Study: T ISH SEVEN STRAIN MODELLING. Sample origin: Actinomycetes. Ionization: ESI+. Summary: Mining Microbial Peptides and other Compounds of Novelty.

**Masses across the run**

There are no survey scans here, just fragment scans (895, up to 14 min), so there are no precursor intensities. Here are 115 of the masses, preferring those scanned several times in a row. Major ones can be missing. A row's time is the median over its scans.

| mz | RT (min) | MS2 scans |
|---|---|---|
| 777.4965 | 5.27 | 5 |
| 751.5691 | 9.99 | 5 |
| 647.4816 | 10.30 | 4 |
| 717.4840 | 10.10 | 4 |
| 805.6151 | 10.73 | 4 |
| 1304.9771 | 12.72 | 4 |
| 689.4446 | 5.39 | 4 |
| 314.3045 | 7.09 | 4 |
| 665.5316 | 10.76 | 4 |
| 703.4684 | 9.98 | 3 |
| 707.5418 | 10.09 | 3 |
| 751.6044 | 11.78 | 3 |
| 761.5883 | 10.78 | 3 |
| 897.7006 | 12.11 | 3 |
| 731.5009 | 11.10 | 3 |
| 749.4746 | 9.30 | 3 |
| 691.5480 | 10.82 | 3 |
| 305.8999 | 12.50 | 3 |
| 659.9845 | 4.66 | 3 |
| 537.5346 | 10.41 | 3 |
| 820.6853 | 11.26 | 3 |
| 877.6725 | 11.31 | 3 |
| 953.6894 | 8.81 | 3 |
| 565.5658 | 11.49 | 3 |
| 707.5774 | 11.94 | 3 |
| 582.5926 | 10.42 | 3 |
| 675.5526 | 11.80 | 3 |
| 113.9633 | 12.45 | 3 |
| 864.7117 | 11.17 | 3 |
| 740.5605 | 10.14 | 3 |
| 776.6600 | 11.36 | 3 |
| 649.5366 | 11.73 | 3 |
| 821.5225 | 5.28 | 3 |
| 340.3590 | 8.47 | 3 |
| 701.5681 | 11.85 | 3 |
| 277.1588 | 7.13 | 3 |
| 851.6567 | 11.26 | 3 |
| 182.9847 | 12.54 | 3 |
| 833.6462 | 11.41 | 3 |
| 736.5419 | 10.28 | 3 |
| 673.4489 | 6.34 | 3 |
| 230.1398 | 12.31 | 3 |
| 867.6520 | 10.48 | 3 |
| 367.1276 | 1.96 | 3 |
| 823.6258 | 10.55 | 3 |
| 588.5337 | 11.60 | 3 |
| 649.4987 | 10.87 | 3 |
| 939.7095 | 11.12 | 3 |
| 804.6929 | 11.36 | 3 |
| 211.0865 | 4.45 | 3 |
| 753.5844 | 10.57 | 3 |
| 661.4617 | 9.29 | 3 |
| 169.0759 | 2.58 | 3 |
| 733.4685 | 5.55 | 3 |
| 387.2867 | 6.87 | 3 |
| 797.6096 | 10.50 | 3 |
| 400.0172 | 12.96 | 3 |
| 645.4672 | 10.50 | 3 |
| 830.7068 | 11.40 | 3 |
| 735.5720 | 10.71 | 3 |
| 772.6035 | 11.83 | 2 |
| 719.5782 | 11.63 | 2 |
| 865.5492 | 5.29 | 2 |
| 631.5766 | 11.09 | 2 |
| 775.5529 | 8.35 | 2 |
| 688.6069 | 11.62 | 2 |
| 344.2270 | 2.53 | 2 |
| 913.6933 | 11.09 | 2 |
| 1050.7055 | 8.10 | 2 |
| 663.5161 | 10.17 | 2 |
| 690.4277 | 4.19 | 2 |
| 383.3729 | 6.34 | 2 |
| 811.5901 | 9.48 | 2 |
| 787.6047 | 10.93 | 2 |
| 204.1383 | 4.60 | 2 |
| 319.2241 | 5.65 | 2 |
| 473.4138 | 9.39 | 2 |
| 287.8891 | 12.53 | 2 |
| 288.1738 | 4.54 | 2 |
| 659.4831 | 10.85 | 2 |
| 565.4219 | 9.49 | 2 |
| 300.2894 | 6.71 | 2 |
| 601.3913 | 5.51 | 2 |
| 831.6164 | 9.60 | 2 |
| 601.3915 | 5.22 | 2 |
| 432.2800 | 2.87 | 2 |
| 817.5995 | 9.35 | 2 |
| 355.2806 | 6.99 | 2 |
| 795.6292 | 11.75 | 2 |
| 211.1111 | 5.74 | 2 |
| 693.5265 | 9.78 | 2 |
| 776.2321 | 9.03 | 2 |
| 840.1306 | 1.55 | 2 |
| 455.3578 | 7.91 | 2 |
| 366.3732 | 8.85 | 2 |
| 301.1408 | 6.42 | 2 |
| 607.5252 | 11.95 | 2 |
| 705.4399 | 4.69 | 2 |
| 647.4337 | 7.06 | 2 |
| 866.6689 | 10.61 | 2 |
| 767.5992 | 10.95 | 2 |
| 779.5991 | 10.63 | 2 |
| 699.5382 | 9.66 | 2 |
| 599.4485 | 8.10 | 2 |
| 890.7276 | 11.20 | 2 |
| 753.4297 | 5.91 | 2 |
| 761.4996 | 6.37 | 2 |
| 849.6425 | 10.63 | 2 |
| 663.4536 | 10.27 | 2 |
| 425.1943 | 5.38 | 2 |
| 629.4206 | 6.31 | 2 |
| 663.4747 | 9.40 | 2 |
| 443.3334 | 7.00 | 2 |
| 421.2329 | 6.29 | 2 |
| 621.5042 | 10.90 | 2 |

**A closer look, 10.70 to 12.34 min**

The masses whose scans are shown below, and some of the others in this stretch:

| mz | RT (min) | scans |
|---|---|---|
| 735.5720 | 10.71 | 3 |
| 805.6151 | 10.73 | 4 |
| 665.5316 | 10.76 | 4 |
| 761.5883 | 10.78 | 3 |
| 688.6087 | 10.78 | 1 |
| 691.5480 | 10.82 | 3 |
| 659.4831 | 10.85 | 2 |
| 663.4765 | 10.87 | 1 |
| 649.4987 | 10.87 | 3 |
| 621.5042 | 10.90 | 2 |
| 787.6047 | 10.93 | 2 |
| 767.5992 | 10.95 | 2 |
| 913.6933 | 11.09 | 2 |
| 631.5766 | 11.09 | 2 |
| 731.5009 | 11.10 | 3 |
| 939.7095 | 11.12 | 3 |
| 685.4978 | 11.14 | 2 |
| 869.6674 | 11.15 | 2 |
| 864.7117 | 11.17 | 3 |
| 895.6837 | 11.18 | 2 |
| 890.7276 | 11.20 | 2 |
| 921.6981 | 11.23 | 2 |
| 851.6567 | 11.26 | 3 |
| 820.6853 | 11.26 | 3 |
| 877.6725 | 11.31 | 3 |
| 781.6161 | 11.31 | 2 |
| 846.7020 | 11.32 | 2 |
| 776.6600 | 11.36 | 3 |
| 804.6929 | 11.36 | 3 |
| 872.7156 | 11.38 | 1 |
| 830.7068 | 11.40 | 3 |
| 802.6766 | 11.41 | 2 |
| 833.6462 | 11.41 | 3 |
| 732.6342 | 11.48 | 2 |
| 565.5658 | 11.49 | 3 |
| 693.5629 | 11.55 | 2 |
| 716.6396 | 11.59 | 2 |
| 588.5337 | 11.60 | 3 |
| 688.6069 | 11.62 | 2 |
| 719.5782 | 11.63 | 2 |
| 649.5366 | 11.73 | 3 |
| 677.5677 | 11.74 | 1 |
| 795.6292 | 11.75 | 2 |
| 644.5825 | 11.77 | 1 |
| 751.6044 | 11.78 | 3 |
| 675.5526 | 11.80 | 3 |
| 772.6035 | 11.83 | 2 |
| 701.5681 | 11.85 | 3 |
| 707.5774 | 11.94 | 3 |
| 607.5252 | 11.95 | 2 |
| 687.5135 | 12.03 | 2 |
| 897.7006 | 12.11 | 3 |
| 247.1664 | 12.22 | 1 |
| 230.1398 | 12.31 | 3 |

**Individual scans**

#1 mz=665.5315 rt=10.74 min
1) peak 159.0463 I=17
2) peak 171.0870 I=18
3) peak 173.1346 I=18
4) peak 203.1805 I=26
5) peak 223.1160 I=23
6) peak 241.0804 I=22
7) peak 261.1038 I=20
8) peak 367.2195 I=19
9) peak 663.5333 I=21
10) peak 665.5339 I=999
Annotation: Reads as inorganic or metal-containing ion. This scan alone may not settle the call. (p = 0.77)

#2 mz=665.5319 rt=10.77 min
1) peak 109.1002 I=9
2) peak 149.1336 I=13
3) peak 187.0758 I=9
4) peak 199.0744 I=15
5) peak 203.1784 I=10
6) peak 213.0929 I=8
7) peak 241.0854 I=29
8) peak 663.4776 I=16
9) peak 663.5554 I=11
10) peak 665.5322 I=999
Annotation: Reads as inorganic or metal-containing ion. This scan alone may not settle the call. (p = 0.78)

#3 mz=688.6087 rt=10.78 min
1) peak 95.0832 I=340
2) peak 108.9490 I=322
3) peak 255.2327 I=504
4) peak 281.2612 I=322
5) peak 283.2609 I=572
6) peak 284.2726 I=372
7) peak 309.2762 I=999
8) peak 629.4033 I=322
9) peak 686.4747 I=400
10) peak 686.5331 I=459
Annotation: Tentative formulas, best first: C40H82NO7+, score 0.35.

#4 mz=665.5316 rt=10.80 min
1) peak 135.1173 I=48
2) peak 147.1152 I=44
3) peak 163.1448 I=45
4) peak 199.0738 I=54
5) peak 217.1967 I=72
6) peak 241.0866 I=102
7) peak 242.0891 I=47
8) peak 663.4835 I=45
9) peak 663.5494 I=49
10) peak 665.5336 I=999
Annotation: Reads as inorganic or metal-containing ion. This scan alone may not settle the call. (p = 0.76)

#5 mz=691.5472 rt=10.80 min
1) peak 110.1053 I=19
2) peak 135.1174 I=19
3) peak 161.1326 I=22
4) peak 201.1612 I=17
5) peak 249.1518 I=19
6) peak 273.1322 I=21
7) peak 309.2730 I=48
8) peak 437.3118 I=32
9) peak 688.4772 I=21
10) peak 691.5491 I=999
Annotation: Small ions: 161.1326 C12H17+, 135.1174 C10H15+.

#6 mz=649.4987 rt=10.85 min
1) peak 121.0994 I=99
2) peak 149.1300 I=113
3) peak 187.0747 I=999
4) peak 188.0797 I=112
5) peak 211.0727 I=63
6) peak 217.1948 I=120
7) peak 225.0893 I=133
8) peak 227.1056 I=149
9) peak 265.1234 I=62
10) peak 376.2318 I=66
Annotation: C46H65O2+; most likely C46H64O2 as [M+H]+. No structure assigned. (p = 0.89).
Peak formulas, by exact mass:
m/z 265.1234 C18H17O2+
m/z 227.1056 C15H15O2+
m/z 225.0893 C15H13O2+
m/z 217.1948 C16H25+
m/z 187.0747 C12H11O2+
Chance of each structure for C46H64O2 [M+H]+:
0.47 menaquinone-7, CC(C)=CCCC(C)=CCCC(C)=CCCC(C)=CCCC(C)=CCCC(C)=CCCC(C)=CCC1=C(C)C(=O)c2ccccc2C1=O
0.03 CC(C)=CCCC(C)=CCCC(C)=CCCC(C)=CC(CC=C(C)CCC=C(C)CCC=C(C)C)C1=C(C)C(=O)c2ccccc2C1=O
0.50 something else

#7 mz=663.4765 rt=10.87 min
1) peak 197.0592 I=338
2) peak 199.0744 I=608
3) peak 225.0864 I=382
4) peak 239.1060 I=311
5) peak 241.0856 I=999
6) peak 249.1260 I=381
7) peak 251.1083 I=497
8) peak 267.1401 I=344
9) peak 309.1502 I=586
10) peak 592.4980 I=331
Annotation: Unknown.

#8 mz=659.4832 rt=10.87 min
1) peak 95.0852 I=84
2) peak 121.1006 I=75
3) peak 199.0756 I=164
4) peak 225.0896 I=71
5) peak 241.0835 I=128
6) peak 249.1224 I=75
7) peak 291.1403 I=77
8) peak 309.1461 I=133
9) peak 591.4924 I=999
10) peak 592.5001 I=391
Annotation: Small ions: 121.1006 C9H13+, 95.0852 C7H11+.

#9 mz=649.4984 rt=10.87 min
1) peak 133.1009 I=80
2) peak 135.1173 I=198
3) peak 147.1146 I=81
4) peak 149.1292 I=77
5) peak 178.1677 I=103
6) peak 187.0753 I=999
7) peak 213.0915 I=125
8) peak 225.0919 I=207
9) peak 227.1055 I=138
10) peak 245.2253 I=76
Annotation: C46H65O2+; most likely C46H64O2 as [M+H]+. No structure assigned. (p = 0.75). Class: Prenol lipids.
Peak formulas, by exact mass:
m/z 245.2253 C18H29+
m/z 227.1055 C15H15O2+
m/z 225.0919 C15H13O2+
m/z 213.0915 C14H13O2+
m/z 187.0753 C12H11O2+
m/z 135.1173 C10H15+
m/z 133.1009 C10H13+
Chance of each structure for C46H64O2 [M+H]+:
0.33 menaquinone-7, CC(C)=CCCC(C)=CCCC(C)=CCCC(C)=CCCC(C)=CCCC(C)=CCCC(C)=CCC1=C(C)C(=O)c2ccccc2C1=O
0.67 something else

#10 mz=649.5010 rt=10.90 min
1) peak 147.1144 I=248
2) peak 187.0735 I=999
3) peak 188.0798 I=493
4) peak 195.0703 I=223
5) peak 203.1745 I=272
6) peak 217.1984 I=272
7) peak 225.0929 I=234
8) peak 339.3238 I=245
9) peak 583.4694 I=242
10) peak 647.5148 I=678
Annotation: Tentative composition C46H65O2+. This scan alone may not settle the call.

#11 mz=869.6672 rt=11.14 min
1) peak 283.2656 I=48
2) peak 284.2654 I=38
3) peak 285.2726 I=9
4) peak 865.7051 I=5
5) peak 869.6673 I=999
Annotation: Tentative composition C55H90NaO6+. Another ion of the same compound would help confirm this.

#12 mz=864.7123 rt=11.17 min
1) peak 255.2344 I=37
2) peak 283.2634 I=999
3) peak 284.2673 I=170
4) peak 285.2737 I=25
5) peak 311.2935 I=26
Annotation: Tentative composition C55H94NO6+.
Peak formulas, by exact mass:
m/z 283.2634 C18H35O2+

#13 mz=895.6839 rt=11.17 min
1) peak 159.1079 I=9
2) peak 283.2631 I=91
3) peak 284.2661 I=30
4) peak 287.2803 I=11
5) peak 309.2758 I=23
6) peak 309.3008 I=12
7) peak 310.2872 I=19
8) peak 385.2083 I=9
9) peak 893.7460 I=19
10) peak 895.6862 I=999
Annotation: Tentative composition C50H96NaO11+. Another ion of the same compound would help confirm this. (p = 0.69).
Peak formulas, by exact mass:
m/z 895.6862 precursor
m/z 385.2083 C16H33O10+
m/z 283.2631 C18H35O2+

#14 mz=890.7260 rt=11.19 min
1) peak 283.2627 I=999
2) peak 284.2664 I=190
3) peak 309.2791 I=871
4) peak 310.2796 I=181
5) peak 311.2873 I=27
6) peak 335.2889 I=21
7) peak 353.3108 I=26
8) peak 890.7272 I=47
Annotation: C50H100NO11+; most likely C50H96O11 as [M+NH4]+. No structure assigned. (p = 0.70).
Peak formulas, by exact mass:
m/z 890.7272 precursor
m/z 309.2791 C20H37O2+
m/z 283.2627 C18H35O2+
Chance of each structure for C50H96O11 [M+NH4]+:
0.20 CCCCCCCCC=CCCCCCCCC(=O)OCCOCCOCCOCCOCCOCCOCCOCCOC(=O)CCCCCCCCCCCCCCC (in silico)
0.80 something else

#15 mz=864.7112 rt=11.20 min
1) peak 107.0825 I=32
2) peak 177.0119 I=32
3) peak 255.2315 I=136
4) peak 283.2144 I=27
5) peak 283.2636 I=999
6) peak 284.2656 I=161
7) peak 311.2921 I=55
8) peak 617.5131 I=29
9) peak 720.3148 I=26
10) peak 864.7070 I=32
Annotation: Tentative composition C55H94NO6+.
Peak formulas, by exact mass:
m/z 864.7070 precursor
m/z 311.2921 C20H39O2+
m/z 283.2636 C18H35O2+
m/z 255.2315 C16H31O2+

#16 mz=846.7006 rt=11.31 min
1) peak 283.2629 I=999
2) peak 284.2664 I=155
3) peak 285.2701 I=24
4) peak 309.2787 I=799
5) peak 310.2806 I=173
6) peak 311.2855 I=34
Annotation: C48H96NO10+; most likely C48H92O10 as [M+NH4]+. No structure assigned. (p = 0.90). Class: Glycerolipids.
Peak formulas, by exact mass:
m/z 309.2787 C20H37O2+
m/z 283.2629 C18H35O2+
Chance of each structure for C48H92O10 [M+NH4]+:
0.22 CCCCCCCCC=CCCCCCCCC(=O)OCCOCCOCCOCCOCCOCCOCCOC(=O)CCCCCCCCCCCCCCC (in silico)
0.78 something else

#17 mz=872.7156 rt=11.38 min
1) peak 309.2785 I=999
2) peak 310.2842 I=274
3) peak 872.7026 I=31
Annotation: Likely CCCCCCCCC=CCCCCCCCC(=O)OCCOCCOCCOCCOCCOCCOCCOC(=O)CCCCCCCC=CCCCCCCCC or a close isomer (C50H94O10, [M+NH4]+). (p = 0.77).
Peak formulas, by exact mass:
m/z 309.2785 C20H37O2+

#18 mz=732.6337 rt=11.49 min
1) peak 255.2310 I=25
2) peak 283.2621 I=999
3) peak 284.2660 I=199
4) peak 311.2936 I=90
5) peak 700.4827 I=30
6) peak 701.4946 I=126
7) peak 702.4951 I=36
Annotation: Tentative composition C42H86NO8+. (p = 0.66).
Peak formulas, by exact mass:
m/z 311.2936 C20H39O2+
m/z 283.2621 C18H35O2+

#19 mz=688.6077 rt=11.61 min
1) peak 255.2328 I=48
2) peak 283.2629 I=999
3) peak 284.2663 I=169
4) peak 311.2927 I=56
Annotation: C40H82NO7+; most likely C40H78O7 as [M+NH4]+. No structure assigned. (p = 0.94).
Peak formulas, by exact mass:
m/z 311.2927 C20H39O2+
m/z 283.2629 C18H35O2+
m/z 255.2328 C16H31O2+
Chance of each structure for C40H78O7 [M+NH4]+:
0.45 CCCCCCCCCCCCCCCC(=O)OCCOCCOCCOCCOC(=O)CCCCCCCCCCCCCCC
0.07 CCCCCCCCCCCCCCCCCC(=O)OCCOCCOCCOCCOC(=O)CCCCCCCCCCCCC (in silico)
0.48 something else

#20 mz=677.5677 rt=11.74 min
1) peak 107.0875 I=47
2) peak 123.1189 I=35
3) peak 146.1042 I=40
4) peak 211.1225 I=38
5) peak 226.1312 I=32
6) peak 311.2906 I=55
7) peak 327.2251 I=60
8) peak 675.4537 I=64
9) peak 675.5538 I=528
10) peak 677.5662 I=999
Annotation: Tentative composition C40H78NaO6+. Another ion of the same compound would help confirm this.

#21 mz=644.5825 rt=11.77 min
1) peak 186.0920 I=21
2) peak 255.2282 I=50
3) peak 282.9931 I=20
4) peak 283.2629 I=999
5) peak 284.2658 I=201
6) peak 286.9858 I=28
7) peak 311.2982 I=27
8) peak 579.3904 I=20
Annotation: C38H78NO6+; most likely C38H74O6 as [M+NH4]+. No structure assigned. (p = 0.99).
Peak formulas, by exact mass:
m/z 283.2629 C18H35O2+
Chance of each structure for C38H74O6 [M+NH4]+:
0.48 2-[2-(2-hexadecanoyloxyethoxy)ethoxy]ethyl hexadecanoate, CCCCCCCCCCCCCCCC(=O)OCCOCCOCCOC(=O)CCCCCCCCCCCCCCC
0.52 something else

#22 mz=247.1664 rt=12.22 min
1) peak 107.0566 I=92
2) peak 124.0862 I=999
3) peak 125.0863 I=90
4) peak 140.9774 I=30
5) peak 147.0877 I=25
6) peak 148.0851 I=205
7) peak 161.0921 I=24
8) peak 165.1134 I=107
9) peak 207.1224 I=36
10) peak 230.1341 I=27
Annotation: The ion is C12H19N6+. Another ion of the same compound would help confirm this. (p = 0.93).
Peak formulas, by exact mass:
m/z 165.1134 C8H13N4+
m/z 124.0862 C6H10N3+

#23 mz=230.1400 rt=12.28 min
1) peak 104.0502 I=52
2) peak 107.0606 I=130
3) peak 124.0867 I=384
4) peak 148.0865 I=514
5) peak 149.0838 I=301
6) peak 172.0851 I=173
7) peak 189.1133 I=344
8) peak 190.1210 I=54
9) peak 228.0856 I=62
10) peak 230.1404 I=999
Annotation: The ion is C12H16N5+. (p = 1.00). Class: Diazines.
Peak formulas, by exact mass:
m/z 230.1404 precursor
m/z 189.1133 C10H13N4+
m/z 172.0851 C10H10N3+
m/z 148.0865 C8H10N3+
m/z 124.0867 C6H10N3+
m/z 107.0606 C6H7N2+
m/z 104.0502 C7H6N+

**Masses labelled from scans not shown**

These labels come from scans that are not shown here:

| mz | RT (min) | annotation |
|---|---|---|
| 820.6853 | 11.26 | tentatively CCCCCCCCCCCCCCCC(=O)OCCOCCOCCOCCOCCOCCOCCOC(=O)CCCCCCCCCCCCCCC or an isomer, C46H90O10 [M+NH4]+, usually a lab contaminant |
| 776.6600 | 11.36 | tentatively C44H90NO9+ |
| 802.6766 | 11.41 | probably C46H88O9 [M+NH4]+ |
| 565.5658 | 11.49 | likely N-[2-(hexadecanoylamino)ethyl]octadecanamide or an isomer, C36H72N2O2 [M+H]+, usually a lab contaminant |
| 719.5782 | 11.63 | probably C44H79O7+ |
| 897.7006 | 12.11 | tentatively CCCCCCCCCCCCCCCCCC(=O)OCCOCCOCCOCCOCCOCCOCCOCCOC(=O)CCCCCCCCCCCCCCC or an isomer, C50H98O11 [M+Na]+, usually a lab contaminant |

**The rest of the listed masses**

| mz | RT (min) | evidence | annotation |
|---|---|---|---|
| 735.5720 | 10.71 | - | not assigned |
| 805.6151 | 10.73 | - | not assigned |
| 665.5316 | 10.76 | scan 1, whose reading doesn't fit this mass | not assigned |
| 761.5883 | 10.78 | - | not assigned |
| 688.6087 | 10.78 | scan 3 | not assigned |
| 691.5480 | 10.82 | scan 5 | not assigned |
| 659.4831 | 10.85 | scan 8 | not assigned |
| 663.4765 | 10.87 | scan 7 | not assigned |
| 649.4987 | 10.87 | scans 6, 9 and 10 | probably C46H64O2 [M+H]+ |
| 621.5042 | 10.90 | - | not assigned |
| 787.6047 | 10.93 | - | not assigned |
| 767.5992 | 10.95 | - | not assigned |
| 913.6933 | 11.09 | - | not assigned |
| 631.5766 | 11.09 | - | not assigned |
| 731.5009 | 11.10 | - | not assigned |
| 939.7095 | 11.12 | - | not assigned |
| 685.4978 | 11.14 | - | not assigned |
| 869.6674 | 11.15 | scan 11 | tentatively C55H90NaO6+ |
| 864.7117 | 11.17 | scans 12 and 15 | tentatively C55H94NO6+ |
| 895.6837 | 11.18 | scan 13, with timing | probably [M+Na]+ of the molecule that gives 890.7276 (C50H96O11) |
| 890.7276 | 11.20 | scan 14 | probably C50H96O11 [M+NH4]+ |
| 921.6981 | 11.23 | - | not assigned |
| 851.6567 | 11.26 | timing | probably [M+Na]+ of the molecule that gives 846.7020 (C48H92O10) |
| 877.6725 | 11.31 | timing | probably [M+Na]+ of the molecule that gives 872.7156 (C50H94O10), usually a lab contaminant |
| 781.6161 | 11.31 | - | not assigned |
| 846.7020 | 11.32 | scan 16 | probably C48H92O10 [M+NH4]+ |
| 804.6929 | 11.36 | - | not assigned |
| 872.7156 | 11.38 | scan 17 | likely CCCCCCCCC=CCCCCCCCC(=O)OCCOCCOCCOCCOCCOCCOCCOC(=O)CCCCCCCC=CCCCCCCCC or an isomer, C50H94O10 [M+NH4]+, usually a lab contaminant |
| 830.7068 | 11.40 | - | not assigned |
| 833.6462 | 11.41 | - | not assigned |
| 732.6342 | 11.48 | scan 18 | tentatively C42H86NO8+ |
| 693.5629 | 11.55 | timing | probably [M+Na]+ of the molecule that gives 688.6069 (C40H78O7) |
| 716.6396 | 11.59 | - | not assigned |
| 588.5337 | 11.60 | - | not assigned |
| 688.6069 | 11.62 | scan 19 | probably C40H78O7 [M+NH4]+ |
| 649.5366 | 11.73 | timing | probably [M+Na]+ of the molecule that gives 644.5825 (C38H74O6) |
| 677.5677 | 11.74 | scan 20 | tentatively C40H78NaO6+ |
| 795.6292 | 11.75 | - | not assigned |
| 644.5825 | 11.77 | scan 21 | probably C38H74O6 [M+NH4]+ |
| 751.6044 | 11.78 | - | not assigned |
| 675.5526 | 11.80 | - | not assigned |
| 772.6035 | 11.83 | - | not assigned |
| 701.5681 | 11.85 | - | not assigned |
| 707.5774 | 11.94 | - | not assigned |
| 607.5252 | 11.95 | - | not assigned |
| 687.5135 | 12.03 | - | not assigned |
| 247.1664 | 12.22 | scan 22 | probably C12H19N6+ |
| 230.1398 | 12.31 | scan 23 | C12H16N5+ |

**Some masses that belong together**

- At 11.20 min, 2 masses probably come from one molecule, C50H96O11: 890.7276 [M+NH4]+ and 895.6837 [M+Na]+.
- At 11.32 min, 2 masses probably come from one molecule, C48H92O10: 846.7020 [M+NH4]+ and 851.6567 [M+Na]+.
- At 11.38 min, 2 masses probably come from one molecule, likely CCCCCCCCC=CCCCCCCCC(=O)OCCOCCOCCOCCOCCOCCOCCOC(=O)CCCCCCCC=CCCCCCCCC or an isomer (C50H94O10), usually a lab contaminant: 872.7156 [M+NH4]+ and 877.6725 [M+Na]+.
- At 11.62 min, 2 masses probably come from one molecule, C40H78O7: 688.6069 [M+NH4]+ and 693.5629 [M+Na]+.
- At 11.77 min, 2 masses probably come from one molecule, C38H74O6: 644.5825 [M+NH4]+ and 649.5366 [M+Na]+.